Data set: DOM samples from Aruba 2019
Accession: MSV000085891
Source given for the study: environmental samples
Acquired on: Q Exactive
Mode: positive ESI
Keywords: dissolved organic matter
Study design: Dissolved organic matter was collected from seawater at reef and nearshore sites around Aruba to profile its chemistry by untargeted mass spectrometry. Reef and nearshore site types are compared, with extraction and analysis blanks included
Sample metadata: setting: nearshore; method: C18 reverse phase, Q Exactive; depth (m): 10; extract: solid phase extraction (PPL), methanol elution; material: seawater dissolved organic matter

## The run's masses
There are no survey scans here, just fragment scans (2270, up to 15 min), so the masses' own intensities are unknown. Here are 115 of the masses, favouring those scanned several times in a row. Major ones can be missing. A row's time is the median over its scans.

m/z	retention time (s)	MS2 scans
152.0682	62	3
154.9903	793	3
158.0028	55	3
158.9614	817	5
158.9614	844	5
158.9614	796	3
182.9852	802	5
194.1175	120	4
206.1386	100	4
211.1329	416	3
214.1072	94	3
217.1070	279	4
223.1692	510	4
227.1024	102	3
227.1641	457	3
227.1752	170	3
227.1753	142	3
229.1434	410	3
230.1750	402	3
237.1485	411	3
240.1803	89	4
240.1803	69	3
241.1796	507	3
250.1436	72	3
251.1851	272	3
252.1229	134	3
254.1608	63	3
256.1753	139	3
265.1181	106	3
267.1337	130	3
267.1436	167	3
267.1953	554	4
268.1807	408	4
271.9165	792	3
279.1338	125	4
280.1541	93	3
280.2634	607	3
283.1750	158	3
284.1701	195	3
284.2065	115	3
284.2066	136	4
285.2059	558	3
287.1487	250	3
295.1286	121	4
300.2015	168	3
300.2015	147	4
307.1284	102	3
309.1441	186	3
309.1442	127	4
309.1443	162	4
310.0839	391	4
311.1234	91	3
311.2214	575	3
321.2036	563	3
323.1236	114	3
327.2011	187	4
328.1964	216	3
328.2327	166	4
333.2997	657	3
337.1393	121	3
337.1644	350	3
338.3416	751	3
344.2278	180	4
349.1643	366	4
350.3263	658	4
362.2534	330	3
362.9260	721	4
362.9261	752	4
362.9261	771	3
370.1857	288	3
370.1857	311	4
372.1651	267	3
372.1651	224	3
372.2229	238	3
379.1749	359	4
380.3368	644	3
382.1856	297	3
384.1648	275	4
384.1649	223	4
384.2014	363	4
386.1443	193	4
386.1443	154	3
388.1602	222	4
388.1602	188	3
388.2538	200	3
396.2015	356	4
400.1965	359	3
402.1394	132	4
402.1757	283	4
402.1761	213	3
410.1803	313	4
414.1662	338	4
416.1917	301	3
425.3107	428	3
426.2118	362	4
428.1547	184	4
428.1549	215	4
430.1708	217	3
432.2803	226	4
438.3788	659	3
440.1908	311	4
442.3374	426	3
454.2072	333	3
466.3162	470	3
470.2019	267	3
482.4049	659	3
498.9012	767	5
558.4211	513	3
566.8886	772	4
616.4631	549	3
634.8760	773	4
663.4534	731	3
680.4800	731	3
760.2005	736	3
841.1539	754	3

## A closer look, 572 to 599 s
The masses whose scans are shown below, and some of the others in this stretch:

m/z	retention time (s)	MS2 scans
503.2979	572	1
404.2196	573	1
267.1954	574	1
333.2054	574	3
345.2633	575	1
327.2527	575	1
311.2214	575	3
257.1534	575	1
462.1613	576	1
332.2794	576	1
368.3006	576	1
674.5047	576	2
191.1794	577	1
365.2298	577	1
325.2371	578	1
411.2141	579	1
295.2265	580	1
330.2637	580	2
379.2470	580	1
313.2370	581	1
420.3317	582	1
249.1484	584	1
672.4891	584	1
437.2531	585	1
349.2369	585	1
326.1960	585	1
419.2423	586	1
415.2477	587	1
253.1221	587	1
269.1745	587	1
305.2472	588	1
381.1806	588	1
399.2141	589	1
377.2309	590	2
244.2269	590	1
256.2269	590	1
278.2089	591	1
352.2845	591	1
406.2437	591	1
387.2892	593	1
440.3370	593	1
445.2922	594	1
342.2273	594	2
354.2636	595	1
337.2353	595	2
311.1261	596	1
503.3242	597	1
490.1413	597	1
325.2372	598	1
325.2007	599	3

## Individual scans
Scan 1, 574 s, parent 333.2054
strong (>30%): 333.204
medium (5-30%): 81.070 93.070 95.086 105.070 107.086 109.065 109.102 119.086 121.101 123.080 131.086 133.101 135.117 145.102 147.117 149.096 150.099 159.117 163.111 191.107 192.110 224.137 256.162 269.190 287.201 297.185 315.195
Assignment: Losses from the precursor: H2O to 315.195, 2 H2O to 297.185, CH2O2 to 287.201, CH2O2 + H2O to 269.190. Fragments with one fitting formula: 159.117 C12H15+, 149.096 C10H13O+, 147.117 C11H15+, 145.102 C11H13+, 135.117 C10H15+, 133.101 C10H13+, 131.086 C10H11+, 123.080 C8H11O+, 121.101 C9H13+, 119.086 C9H11+, 109.102 C8H13+, 109.065 C7H9O+, 107.086 C8H11+, 105.070 C8H9+, 95.086 C7H11+, 93.070 C7H9+, 81.070 C6H9+.

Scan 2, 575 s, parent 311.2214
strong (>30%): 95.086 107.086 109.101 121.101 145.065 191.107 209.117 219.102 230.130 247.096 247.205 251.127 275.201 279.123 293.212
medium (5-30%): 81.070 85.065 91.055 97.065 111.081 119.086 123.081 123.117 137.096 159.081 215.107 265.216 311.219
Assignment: Composition C18H31O4+; not identified further. Estimated probability 0.97.
Peak assignments:
  81.070: C6H9+
  85.065: C5H9O+
  91.055: C7H7+
  95.086: C7H11+
  97.065: C6H9O+
  107.086: C8H11+
  109.101: C8H13+
  111.081: C7H11O+
  119.086: C9H11+ loss of C9H20O4
  121.101: C9H13+ loss of C9H18O4
  123.081: C8H11O+ loss of C10H20O3
  123.117: C9H15+ loss of C9H16O4
  137.096: C9H13O+ loss of C9H18O3
  145.065: C10H9O+
  159.081: C11H11O+
  209.117: C12H17O3+ loss of C6H14O
  247.205: C17H27O+ loss of CH2O2 + H2O
  265.216: C17H29O2+ loss of CH2O2
  275.201: C18H27O2+ loss of 2 H2O
  293.212: C18H29O3+ loss of H2O

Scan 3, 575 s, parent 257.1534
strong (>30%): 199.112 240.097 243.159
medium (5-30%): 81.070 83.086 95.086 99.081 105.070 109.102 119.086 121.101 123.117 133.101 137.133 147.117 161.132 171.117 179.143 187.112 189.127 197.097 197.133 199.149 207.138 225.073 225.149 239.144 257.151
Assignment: Composition C17H21O2+; not identified further. Estimated probability 0.99.
Peak assignments:
  81.070: C6H9+ loss of C11H12O2
  83.086: C6H11+ loss of C11H10O2
  95.086: C7H11+ loss of C10H10O2
  99.081: C6H11O+ loss of C11H10O
  105.070: C8H9+ loss of C9H12O2
  109.102: C8H13+ loss of C9H8O2
  119.086: C9H11+ loss of C8H10O2
  121.101: C9H13+ loss of C8H8O2
  123.117: C9H15+ loss of C8H6O2
  133.101: C10H13+ loss of C7H8O2
  137.133: C10H17+ loss of C7H4O2
  147.117: C11H15+ loss of C6H6O2
  161.132: C12H17+ loss of C5H4O2
  171.117: C13H15+ loss of C4H6O2
  187.112: C13H15O+ loss of C4H6O
  189.127: C13H17O+ loss of C4H4O
  197.097: C14H13O+ loss of C3H8O
  197.133: C15H17+ loss of C2H4O2
  199.112: C14H15O+ loss of C3H6O
  199.149: C15H19+ loss of C2H2O2
  207.138: C13H19O2+ loss of C4H2
  239.144: C17H19O+ loss of H2O

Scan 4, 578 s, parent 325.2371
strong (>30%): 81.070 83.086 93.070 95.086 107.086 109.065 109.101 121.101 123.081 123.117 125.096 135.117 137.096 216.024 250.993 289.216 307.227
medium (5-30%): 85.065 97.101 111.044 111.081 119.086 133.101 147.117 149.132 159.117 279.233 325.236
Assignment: Composition C19H33O4+; not identified further. Estimated probability 1.00.
Peak assignments:
  81.070: C6H9+
  83.086: C6H11+
  85.065: C5H9O+
  93.070: C7H9+
  95.086: C7H11+
  97.101: C7H13+
  107.086: C8H11+
  109.065: C7H9O+
  109.101: C8H13+
  111.044: C6H7O2+
  111.081: C7H11O+
  119.086: C9H11+
  121.101: C9H13+
  123.081: C8H11O+
  123.117: C9H15+
  125.096: C8H13O+
  133.101: C10H13+ loss of C9H20O4
  135.117: C10H15+ loss of C9H18O4
  137.096: C9H13O+ loss of C10H20O3
  147.117: C11H15+ loss of C8H18O4
  149.132: C11H17+ loss of C8H16O4
  159.117: C12H15+
  279.233: C18H31O2+ loss of CH2O2
  289.216: C19H29O2+ loss of 2 H2O
  307.227: C19H31O3+ loss of H2O
  325.236: C19H33O4+ (precursor)

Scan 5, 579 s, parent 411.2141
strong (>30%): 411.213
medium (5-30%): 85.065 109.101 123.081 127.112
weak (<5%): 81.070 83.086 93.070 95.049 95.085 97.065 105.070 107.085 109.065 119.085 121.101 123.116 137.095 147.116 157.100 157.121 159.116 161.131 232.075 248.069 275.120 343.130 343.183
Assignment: Best ion formula, uncertain: C23H32NaO5+. This ion alone may not settle the call. Estimated probability 0.60.
Peak assignments:
  81.070: C6H9+
  83.086: C6H11+
  85.065: C5H9O+
  93.070: C7H9+
  95.049: C6H7O+
  95.085: C7H11+
  97.065: C6H9O+
  105.070: C8H9+
  107.085: C8H11+
  109.065: C7H9O+
  109.101: C8H13+
  119.085: C9H11+
  121.101: C9H13+
  123.081: C8H11O+
  123.116: C9H15+
  127.112: C8H15O+
  137.095: C9H13O+
  147.116: C11H15+
  248.069: C13H12O5+•
  411.213: C23H32NaO5+ (precursor)

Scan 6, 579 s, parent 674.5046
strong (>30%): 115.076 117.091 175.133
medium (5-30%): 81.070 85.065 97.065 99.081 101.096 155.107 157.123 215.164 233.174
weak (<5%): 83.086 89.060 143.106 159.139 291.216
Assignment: Tentatively PPG (11), CC(O)COC(C)COC(C)COC(C)COC(C)COC(C)COC(C)COC(C)COC(C)COC(C)COC(C)CO (C33H68O12, [M+NH4]+). Estimated probability 0.69. Class: Organooxygen compounds.
Peak assignments:
  81.070: C6H9+
  83.086: C6H11+
  85.065: C5H9O+
  89.060: C4H9O2+
  97.065: C6H9O+
  99.081: C6H11O+
  101.096: C6H13O+
  115.076: C6H11O2+
  117.091: C6H13O2+
  143.106: C8H15O2+
  155.107: C9H15O2+
  157.123: C9H17O2+
  159.139: C9H19O2+
  175.133: C9H19O3+
  215.164: C12H23O3+
  233.174: C12H25O4+
Possible structures for C33H68O12 [M+NH4]+ (probability):
  PPG (11), CC(O)COC(C)COC(C)COC(C)COC(C)COC(C)COC(C)COC(C)COC(C)COC(C)COC(C)CO: 0.69
  not listed: 0.31

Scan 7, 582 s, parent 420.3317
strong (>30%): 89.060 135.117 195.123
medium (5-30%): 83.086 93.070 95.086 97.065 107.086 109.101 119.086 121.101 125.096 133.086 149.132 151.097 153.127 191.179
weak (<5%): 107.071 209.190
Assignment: Likely formula C22H42O6 ([M+NH4]+, ion C22H46NO6+). Estimated probability 0.91.
Peak assignments:
  83.086: C6H11+
  93.070: C7H9+
  95.086: C7H11+
  97.065: C6H9O+
  107.071: C4H11O3+
  107.086: C8H11+
  109.101: C8H13+
  119.086: C9H11+
  121.101: C9H13+
  125.096: C8H13O+
  135.117: C10H15+
  149.132: C11H17+
  151.097: C6H15O4+
  153.127: C10H17O+
  191.179: C14H23+
  195.123: C8H19O5+
  209.190: C14H25O+

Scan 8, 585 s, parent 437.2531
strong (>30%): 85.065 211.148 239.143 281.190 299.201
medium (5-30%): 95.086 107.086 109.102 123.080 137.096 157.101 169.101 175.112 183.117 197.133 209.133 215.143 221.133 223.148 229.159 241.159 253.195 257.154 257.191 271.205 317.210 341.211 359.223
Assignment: Likely formula C24H36O7 ([M+H]+, ion C24H37O7+). Estimated probability 0.77. Class: Prenol lipids.
Peak assignments:
  85.065: C5H9O+
  95.086: C7H11+
  107.086: C8H11+
  109.102: C8H13+
  123.080: C8H11O+
  137.096: C9H13O+
  157.101: C12H13+
  169.101: C13H13+
  175.112: C12H15O+
  183.117: C14H15+
  197.133: C15H17+
  209.133: C16H17+
  211.148: C16H19+
  215.143: C15H19O+
  221.133: C17H17+
  223.148: C17H19+
  229.159: C16H21O+
  239.143: C17H19O+
  241.159: C17H21O+ loss of C7H16O6
  253.195: C19H25+ loss of C5H12O7
  257.154: C17H21O2+ loss of C7H16O5
  257.191: C18H25O+ loss of C6H12O6
  299.201: C20H27O2+ loss of C4H10O5
  341.211: C22H29O3+
  359.223: C22H31O4+ loss of C2H6O3

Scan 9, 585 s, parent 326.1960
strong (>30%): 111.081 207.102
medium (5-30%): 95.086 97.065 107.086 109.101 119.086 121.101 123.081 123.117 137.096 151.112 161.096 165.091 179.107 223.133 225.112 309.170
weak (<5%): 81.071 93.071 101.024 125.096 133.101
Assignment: Best ion formula, uncertain: C17H28NO5+. Estimated probability 0.88.
Peak assignments:
  81.071: C6H9+
  93.071: C7H9+
  95.086: C7H11+
  97.065: C6H9O+
  101.024: C4H5O3+
  107.086: C8H11+
  109.101: C8H13+
  111.081: C7H11O+
  119.086: C9H11+
  121.101: C9H13+
  123.081: C8H11O+
  123.117: C9H15+
  125.096: C8H13O+
  133.101: C10H13+ loss of C7H15NO5
  137.096: C9H13O+ loss of C8H15NO4
  151.112: C10H15O+ loss of C7H13NO4
  161.096: C11H13O+ loss of C6H15NO4
  165.091: C10H13O2+ loss of C7H15NO3
  179.107: C11H15O2+ loss of C6H13NO3
  207.102: C12H15O3+ loss of C5H13NO2
  223.133: C13H19O3+ loss of C4H9NO2
  225.112: C12H17O4+ loss of C5H11NO
  309.170: C17H25O5+ loss of NH3

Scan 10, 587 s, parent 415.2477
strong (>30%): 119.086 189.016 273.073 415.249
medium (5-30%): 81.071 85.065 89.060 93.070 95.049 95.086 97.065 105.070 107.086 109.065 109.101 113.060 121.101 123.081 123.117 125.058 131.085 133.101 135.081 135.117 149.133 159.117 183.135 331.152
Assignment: Best ion formula, uncertain: C25H35O5+.

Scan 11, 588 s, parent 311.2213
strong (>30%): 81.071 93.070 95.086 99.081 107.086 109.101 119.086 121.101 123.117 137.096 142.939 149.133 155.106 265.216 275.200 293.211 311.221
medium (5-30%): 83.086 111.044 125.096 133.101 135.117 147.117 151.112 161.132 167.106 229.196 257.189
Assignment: Composition C18H31O4+; not identified further. Estimated probability 1.00.
Peak assignments:
  81.071: C6H9+
  83.086: C6H11+
  93.070: C7H9+
  95.086: C7H11+
  99.081: C6H11O+
  107.086: C8H11+
  109.101: C8H13+
  111.044: C6H7O2+
  119.086: C9H11+ loss of C9H20O4
  121.101: C9H13+ loss of C9H18O4
  123.117: C9H15+ loss of C9H16O4
  125.096: C8H13O+ loss of C10H18O3
  133.101: C10H13+ loss of C8H18O4
  135.117: C10H15+ loss of C8H16O4
  137.096: C9H13O+ loss of C9H18O3
  147.117: C11H15+ loss of C7H16O4
  149.133: C11H17+ loss of C7H14O4
  151.112: C10H15O+ loss of C8H16O3
  155.106: C9H15O2+ loss of C9H16O2
  161.132: C12H17+ loss of C6H14O4
  167.106: C10H15O2+ loss of C8H16O2
  229.196: C17H25+
  275.200: C18H27O2+ loss of 2 H2O
  293.211: C18H29O3+ loss of H2O
  311.221: C18H31O4+ (precursor)

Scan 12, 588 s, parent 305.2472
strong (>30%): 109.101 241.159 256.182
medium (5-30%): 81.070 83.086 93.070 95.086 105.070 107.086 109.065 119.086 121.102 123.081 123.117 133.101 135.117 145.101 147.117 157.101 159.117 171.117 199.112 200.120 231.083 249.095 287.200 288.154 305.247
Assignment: Likely formula C20H32O2 ([M+H]+, ion C20H33O2+).

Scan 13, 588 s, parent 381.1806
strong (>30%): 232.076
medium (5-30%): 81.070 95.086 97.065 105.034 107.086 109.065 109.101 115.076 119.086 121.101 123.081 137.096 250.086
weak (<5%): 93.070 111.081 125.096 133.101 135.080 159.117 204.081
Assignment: Likely formula C22H21NO4 ([M+NH4]+, ion C22H25N2O4+). Estimated probability 0.92. Class: Benzene and substituted derivatives. This scan alone may not settle the call.
Peak assignments:
  81.070: C6H9+
  93.070: C7H9+
  95.086: C7H11+
  97.065: C6H9O+
  105.034: C7H5O+
  107.086: C8H11+
  109.065: C7H9O+
  109.101: C8H13+
  111.081: C7H11O+
  115.076: C6H11O2+
  119.086: C9H11+
  121.101: C9H13+
  123.081: C8H11O+
  125.096: C8H13O+
  133.101: C10H13+
  135.080: C9H11O+
  137.096: C9H13O+
  159.117: C12H15+
  204.081: C15H10N+ loss of C7H15NO4
  232.076: C16H10NO+ loss of C6H15NO3
  250.086: C16H12NO2+ loss of C6H13NO2
Possible structures for C22H21NO4 [M+NH4]+ (probability):
  CCC(COC(=O)C(C#N)=C(c1ccccc1)c1ccccc1)CC(=O)O: 0.12
  4-acetyloxybutyl 2-cyano-3,3-diphenylprop-2-enoate, CC(=O)OCCCCOC(=O)C(C#N)=C(c1ccccc1)c1ccccc1: 0.05
  not listed: 0.83

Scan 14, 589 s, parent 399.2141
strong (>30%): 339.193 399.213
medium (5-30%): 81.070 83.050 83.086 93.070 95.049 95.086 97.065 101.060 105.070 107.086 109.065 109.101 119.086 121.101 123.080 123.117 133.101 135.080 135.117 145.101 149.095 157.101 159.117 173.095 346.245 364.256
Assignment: Likely formula C22H32O5 ([M+Na]+, ion C22H32NaO5+). Estimated probability 0.97.
Peak assignments:
  81.070: C6H9+
  83.050: C5H7O+
  83.086: C6H11+
  93.070: C7H9+
  95.049: C6H7O+
  95.086: C7H11+
  97.065: C6H9O+
  101.060: C5H9O2+
  105.070: C8H9+
  107.086: C8H11+
  109.065: C7H9O+
  109.101: C8H13+
  119.086: C9H11+
  121.101: C9H13+
  123.080: C8H11O+
  123.117: C9H15+
  133.101: C10H13+
  135.080: C9H11O+
  135.117: C10H15+
  145.101: C11H13+
  157.101: C12H13+
  159.117: C12H15+
  339.193: C20H28NaO3+ loss of C2H4O2
  399.213: C22H32NaO5+ (precursor)

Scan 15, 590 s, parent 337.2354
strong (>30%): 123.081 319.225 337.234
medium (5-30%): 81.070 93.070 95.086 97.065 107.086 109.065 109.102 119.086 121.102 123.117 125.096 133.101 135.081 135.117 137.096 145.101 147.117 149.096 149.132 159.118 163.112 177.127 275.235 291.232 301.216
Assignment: Best ion formula, uncertain: C18H34NaO4+. This ion alone may not settle the call. Estimated probability 0.71.
Peak assignments:
  81.070: C6H9+
  93.070: C7H9+
  95.086: C7H11+
  97.065: C6H9O+
  107.086: C8H11+
  109.065: C7H9O+
  109.102: C8H13+
  119.086: C9H11+
  121.102: C9H13+
  123.081: C8H11O+
  123.117: C9H15+
  125.096: C8H13O+
  133.101: C10H13+
  135.081: C9H11O+
  135.117: C10H15+
  137.096: C9H13O+
  145.101: C11H13+
  147.117: C11H15+
  149.096: C10H13O+
  149.132: C11H17+
  159.118: C12H15+
  163.112: C11H15O+
  177.127: C12H17O+
  275.235: C17H32NaO+ loss of CH2O3
  319.225: C18H32NaO3+ loss of H2O
  337.234: C18H34NaO4+ (precursor)

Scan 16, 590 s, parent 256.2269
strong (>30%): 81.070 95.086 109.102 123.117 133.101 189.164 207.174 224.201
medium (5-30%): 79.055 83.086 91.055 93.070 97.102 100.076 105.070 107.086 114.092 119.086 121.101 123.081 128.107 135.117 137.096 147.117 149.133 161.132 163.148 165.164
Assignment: Composition C15H30NO2+; not identified further. Estimated probability 1.00.
Peak assignments:
  79.055: C6H7+
  81.070: C6H9+ loss of C9H21NO2
  83.086: C6H11+ loss of C9H19NO2
  91.055: C7H7+
  93.070: C7H9+
  95.086: C7H11+ loss of C8H19NO2
  97.102: C7H13+ loss of C8H17NO2
  100.076: C5H10NO+ loss of C10H20O
  105.070: C8H9+
  107.086: C8H11+
  109.102: C8H13+ loss of C7H17NO2
  114.092: C6H12NO+ loss of C9H18O
  119.086: C9H11+
  121.101: C9H13+
  123.081: C8H11O+
  123.117: C9H15+ loss of C6H15NO2
  128.107: C7H14NO+ loss of C8H16O
  133.101: C10H13+
  135.117: C10H15+
  137.096: C9H13O+
  161.132: C12H17+
  163.148: C12H19+
  165.164: C12H21+ loss of C3H9NO2
  189.164: C14H21+
  207.174: C14H23O+
  224.201: C14H26NO+ loss of CH4O

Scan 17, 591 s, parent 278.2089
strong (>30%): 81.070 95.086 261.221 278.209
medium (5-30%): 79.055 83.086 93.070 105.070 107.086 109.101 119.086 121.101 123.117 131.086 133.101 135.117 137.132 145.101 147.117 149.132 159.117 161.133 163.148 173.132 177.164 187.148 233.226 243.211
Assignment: Composition C15H29NNaO2+; not identified further. This ion alone may not settle the call. Estimated probability 0.98.
Peak assignments:
  79.055: C6H7+
  81.070: C6H9+ loss of C9H20NNaO2
  83.086: C6H11+ loss of C9H18NNaO2
  93.070: C7H9+
  95.086: C7H11+ loss of C8H18NNaO2
  105.070: C8H9+
  107.086: C8H11+
  109.101: C8H13+ loss of C7H16NNaO2
  119.086: C9H11+
  121.101: C9H13+
  123.117: C9H15+ loss of C6H14NNaO2
  131.086: C10H11+
  133.101: C10H13+
  135.117: C10H15+
  137.132: C10H17+ loss of C5H12NNaO2
  145.101: C11H13+
  147.117: C11H15+
  149.132: C11H17+
  159.117: C12H15+
  161.133: C12H17+
  163.148: C12H19+
  173.132: C13H17+
  177.164: C13H21+
  187.148: C14H19+
  278.209: C15H29NNaO2+ (precursor)

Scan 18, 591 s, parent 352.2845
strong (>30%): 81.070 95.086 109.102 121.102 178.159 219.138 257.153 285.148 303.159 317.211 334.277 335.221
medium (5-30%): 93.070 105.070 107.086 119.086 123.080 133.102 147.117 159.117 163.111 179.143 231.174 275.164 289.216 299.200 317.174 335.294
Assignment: Composition C21H38NO3+; not identified further. Estimated probability 0.98.
Peak assignments:
  81.070: C6H9+
  93.070: C7H9+
  95.086: C7H11+
  105.070: C8H9+
  107.086: C8H11+
  109.102: C8H13+
  119.086: C9H11+
  121.102: C9H13+
  123.080: C8H11O+
  133.102: C10H13+
  147.117: C11H15+
  159.117: C12H15+
  163.111: C11H15O+ loss of C10H23NO2
  178.159: C12H20N+ loss of C9H18O3
  179.143: C12H19O+ loss of C9H19NO2

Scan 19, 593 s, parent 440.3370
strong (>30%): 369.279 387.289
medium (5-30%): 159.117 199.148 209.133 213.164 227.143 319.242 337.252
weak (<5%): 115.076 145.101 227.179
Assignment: Tentative: Cholic Acid, Methyl Ester (C25H42O5, [M+NH4]+), COC(=O)CCC(C)C1CCC2C3C(O)CC4CC(O)CCC4(C)C3CC(O)C12C, or a close isomer. (Steroids and steroid derivatives).
Peak assignments:
  115.076: C6H11O2+
  159.117: C12H15+
  199.148: C15H19+
  209.133: C16H17+
  213.164: C16H21+
  337.252: C24H33O+
  369.279: C25H37O2+
  387.289: C25H39O3+ loss of 2 H2O + NH3

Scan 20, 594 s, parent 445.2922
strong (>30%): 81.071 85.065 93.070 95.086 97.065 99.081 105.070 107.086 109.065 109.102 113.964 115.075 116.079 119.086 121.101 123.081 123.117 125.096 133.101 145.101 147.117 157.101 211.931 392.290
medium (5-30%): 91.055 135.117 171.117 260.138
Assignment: Appears at about the same time as scan 19, and the two masses fit one molecule, C25H42O5, as [M+NH4]+ there and [M+Na]+ here. Going by this scan only: Fragments with one fitting formula: 171.117 C13H15+, 157.101 C12H13+, 147.117 C11H15+, 145.101 C11H13+, 135.117 C10H15+, 133.101 C10H13+, 125.096 C8H13O+, 123.117 C9H15+, 123.081 C8H11O+, 121.101 C9H13+, 119.086 C9H11+, 115.075 C6H11O2+, 109.102 C8H13+, 109.065 C7H9O+, 107.086 C8H11+, 105.070 C8H9+, 99.081 C6H11O+, 95.086 C7H11+, 93.070 C7H9+, 91.055 C7H7+, 85.065 C5H9O+. Possible markers: 91.055 (benzyl or tropylium).

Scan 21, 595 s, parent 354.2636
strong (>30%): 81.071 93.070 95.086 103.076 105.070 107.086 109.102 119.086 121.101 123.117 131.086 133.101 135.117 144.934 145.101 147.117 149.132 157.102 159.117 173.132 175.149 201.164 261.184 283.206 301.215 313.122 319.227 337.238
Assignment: Likely formula C20H32O4 ([M+NH4]+, ion C20H36NO4+). Estimated probability 0.95.
Peak assignments:
  81.071: C6H9+
  93.070: C7H9+
  95.086: C7H11+
  103.076: C5H11O2+
  105.070: C8H9+
  107.086: C8H11+
  109.102: C8H13+
  119.086: C9H11+
  121.101: C9H13+
  123.117: C9H15+
  131.086: C10H11+
  133.101: C10H13+
  135.117: C10H15+
  145.101: C11H13+
  147.117: C11H15+
  149.132: C11H17+
  157.102: C12H13+
  159.117: C12H15+
  173.132: C13H17+
  175.149: C13H19+ loss of C7H17NO4
  283.206: C20H27O+
  319.227: C20H31O3+ loss of H2O + NH3
  337.238: C20H33O4+ loss of NH3

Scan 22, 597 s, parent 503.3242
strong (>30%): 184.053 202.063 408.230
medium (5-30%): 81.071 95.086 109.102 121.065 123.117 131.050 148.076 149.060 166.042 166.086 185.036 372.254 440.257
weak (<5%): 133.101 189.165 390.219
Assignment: Fragments with one fitting formula: 148.076 C9H10NO+, 123.117 C9H15+, 121.065 C8H9O+, 109.102 C8H13+, 95.086 C7H11+.

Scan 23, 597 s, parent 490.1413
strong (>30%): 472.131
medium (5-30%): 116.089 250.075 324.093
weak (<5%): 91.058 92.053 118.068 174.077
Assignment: Formula only (level 4): C19H20FN9O4S, [M+H]+.
Peak assignments:
  91.058: C4H11S+
  92.053: C3H10NS+
  118.068: C5H12NS+
  174.077: C7H12NO4+
  250.075: C10H9FN5O2+
  324.093: C13H15FN5O2S+ loss of C6H6N4O2
  472.131: C19H19FN9O3S+ loss of H2O

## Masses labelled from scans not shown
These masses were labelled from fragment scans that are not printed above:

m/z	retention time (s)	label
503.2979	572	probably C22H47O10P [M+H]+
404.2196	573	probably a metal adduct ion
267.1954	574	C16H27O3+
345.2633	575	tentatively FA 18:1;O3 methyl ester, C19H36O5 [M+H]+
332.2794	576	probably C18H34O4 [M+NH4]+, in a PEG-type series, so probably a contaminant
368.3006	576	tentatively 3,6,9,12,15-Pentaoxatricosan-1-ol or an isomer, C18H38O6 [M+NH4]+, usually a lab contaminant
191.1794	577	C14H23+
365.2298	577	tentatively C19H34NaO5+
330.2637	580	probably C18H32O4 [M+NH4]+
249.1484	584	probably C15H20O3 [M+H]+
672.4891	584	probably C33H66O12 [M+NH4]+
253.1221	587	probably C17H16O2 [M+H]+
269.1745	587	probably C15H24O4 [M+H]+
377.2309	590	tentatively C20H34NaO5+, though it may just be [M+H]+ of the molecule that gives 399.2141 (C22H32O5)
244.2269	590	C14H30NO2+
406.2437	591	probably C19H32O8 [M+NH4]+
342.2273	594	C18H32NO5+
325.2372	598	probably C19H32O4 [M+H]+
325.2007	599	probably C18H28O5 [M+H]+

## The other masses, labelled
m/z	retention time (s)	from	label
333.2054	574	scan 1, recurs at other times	unknown (perhaps background, or a peak's tail)
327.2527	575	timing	probably [M+H-H2O]+ of the molecule that gives 345.2633 (tentatively FA 18:1;O3 methyl ester)
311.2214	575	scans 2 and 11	C18H31O4+
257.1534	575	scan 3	C17H21O2+
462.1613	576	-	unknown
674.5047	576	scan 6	tentatively PPG (11), C33H68O12 [M+NH4]+, usually a lab contaminant
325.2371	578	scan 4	C19H33O4+
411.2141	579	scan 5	tentatively C23H32NaO5+
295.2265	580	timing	probably [M+H-H2O]+ of the molecule that gives 330.2637 (C18H32O4)
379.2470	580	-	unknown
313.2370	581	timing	probably [M+H]+ of the molecule that gives 330.2637 (C18H32O4)
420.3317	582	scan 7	probably C22H42O6 [M+NH4]+, in a PEG-type series, so probably a contaminant
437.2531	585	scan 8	probably C24H36O7 [M+H]+
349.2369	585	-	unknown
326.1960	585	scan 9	tentatively C17H28NO5+
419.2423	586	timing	probably [M+H-H2O]+ of the molecule that gives 437.2531 (C24H36O7)
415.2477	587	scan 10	tentatively C25H35O5+
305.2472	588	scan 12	probably C20H32O2 [M+H]+
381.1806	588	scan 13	probably C22H21NO4 [M+NH4]+
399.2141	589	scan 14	probably C22H32O5 [M+Na]+
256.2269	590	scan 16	C15H30NO2+
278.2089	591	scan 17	probably C15H29NNaO2+
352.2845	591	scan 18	C21H38NO3+
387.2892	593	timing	probably [M+H-2H2O]+ of the molecule that gives 440.3370 (tentatively Cholic Acid, Methyl Ester or an isomer)
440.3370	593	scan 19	tentatively Cholic Acid, Methyl Ester or an isomer, C25H42O5 [M+NH4]+
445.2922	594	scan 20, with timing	probably [M+Na]+ of the molecule that gives 440.3370 (tentatively Cholic Acid, Methyl Ester or an isomer)
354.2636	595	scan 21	probably C20H32O4 [M+NH4]+
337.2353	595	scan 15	tentatively C18H34NaO4+
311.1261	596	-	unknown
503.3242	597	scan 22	unknown
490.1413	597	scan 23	probably C19H20FN9O4S [M+H]+

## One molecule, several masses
- At 575 s, 2 masses probably come from one molecule, tentatively FA 18:1;O3 methyl ester (C19H36O5): 345.2633 [M+H]+ and 327.2527 [M+H-H2O]+.
- At 580 s, 3 masses probably come from one molecule, C18H32O4: 330.2637 [M+NH4]+, 313.2370 [M+H]+ and 295.2265 [M+H-H2O]+.
- At 585 s, 2 masses probably come from one molecule, C24H36O7: 437.2531 [M+H]+ and 419.2423 [M+H-H2O]+.
- At 593 s, 3 masses probably come from one molecule, tentatively Cholic Acid, Methyl Ester or an isomer (C25H42O5): 440.3370 [M+NH4]+, 445.2922 [M+Na]+ and 387.2892 [M+H-2H2O]+.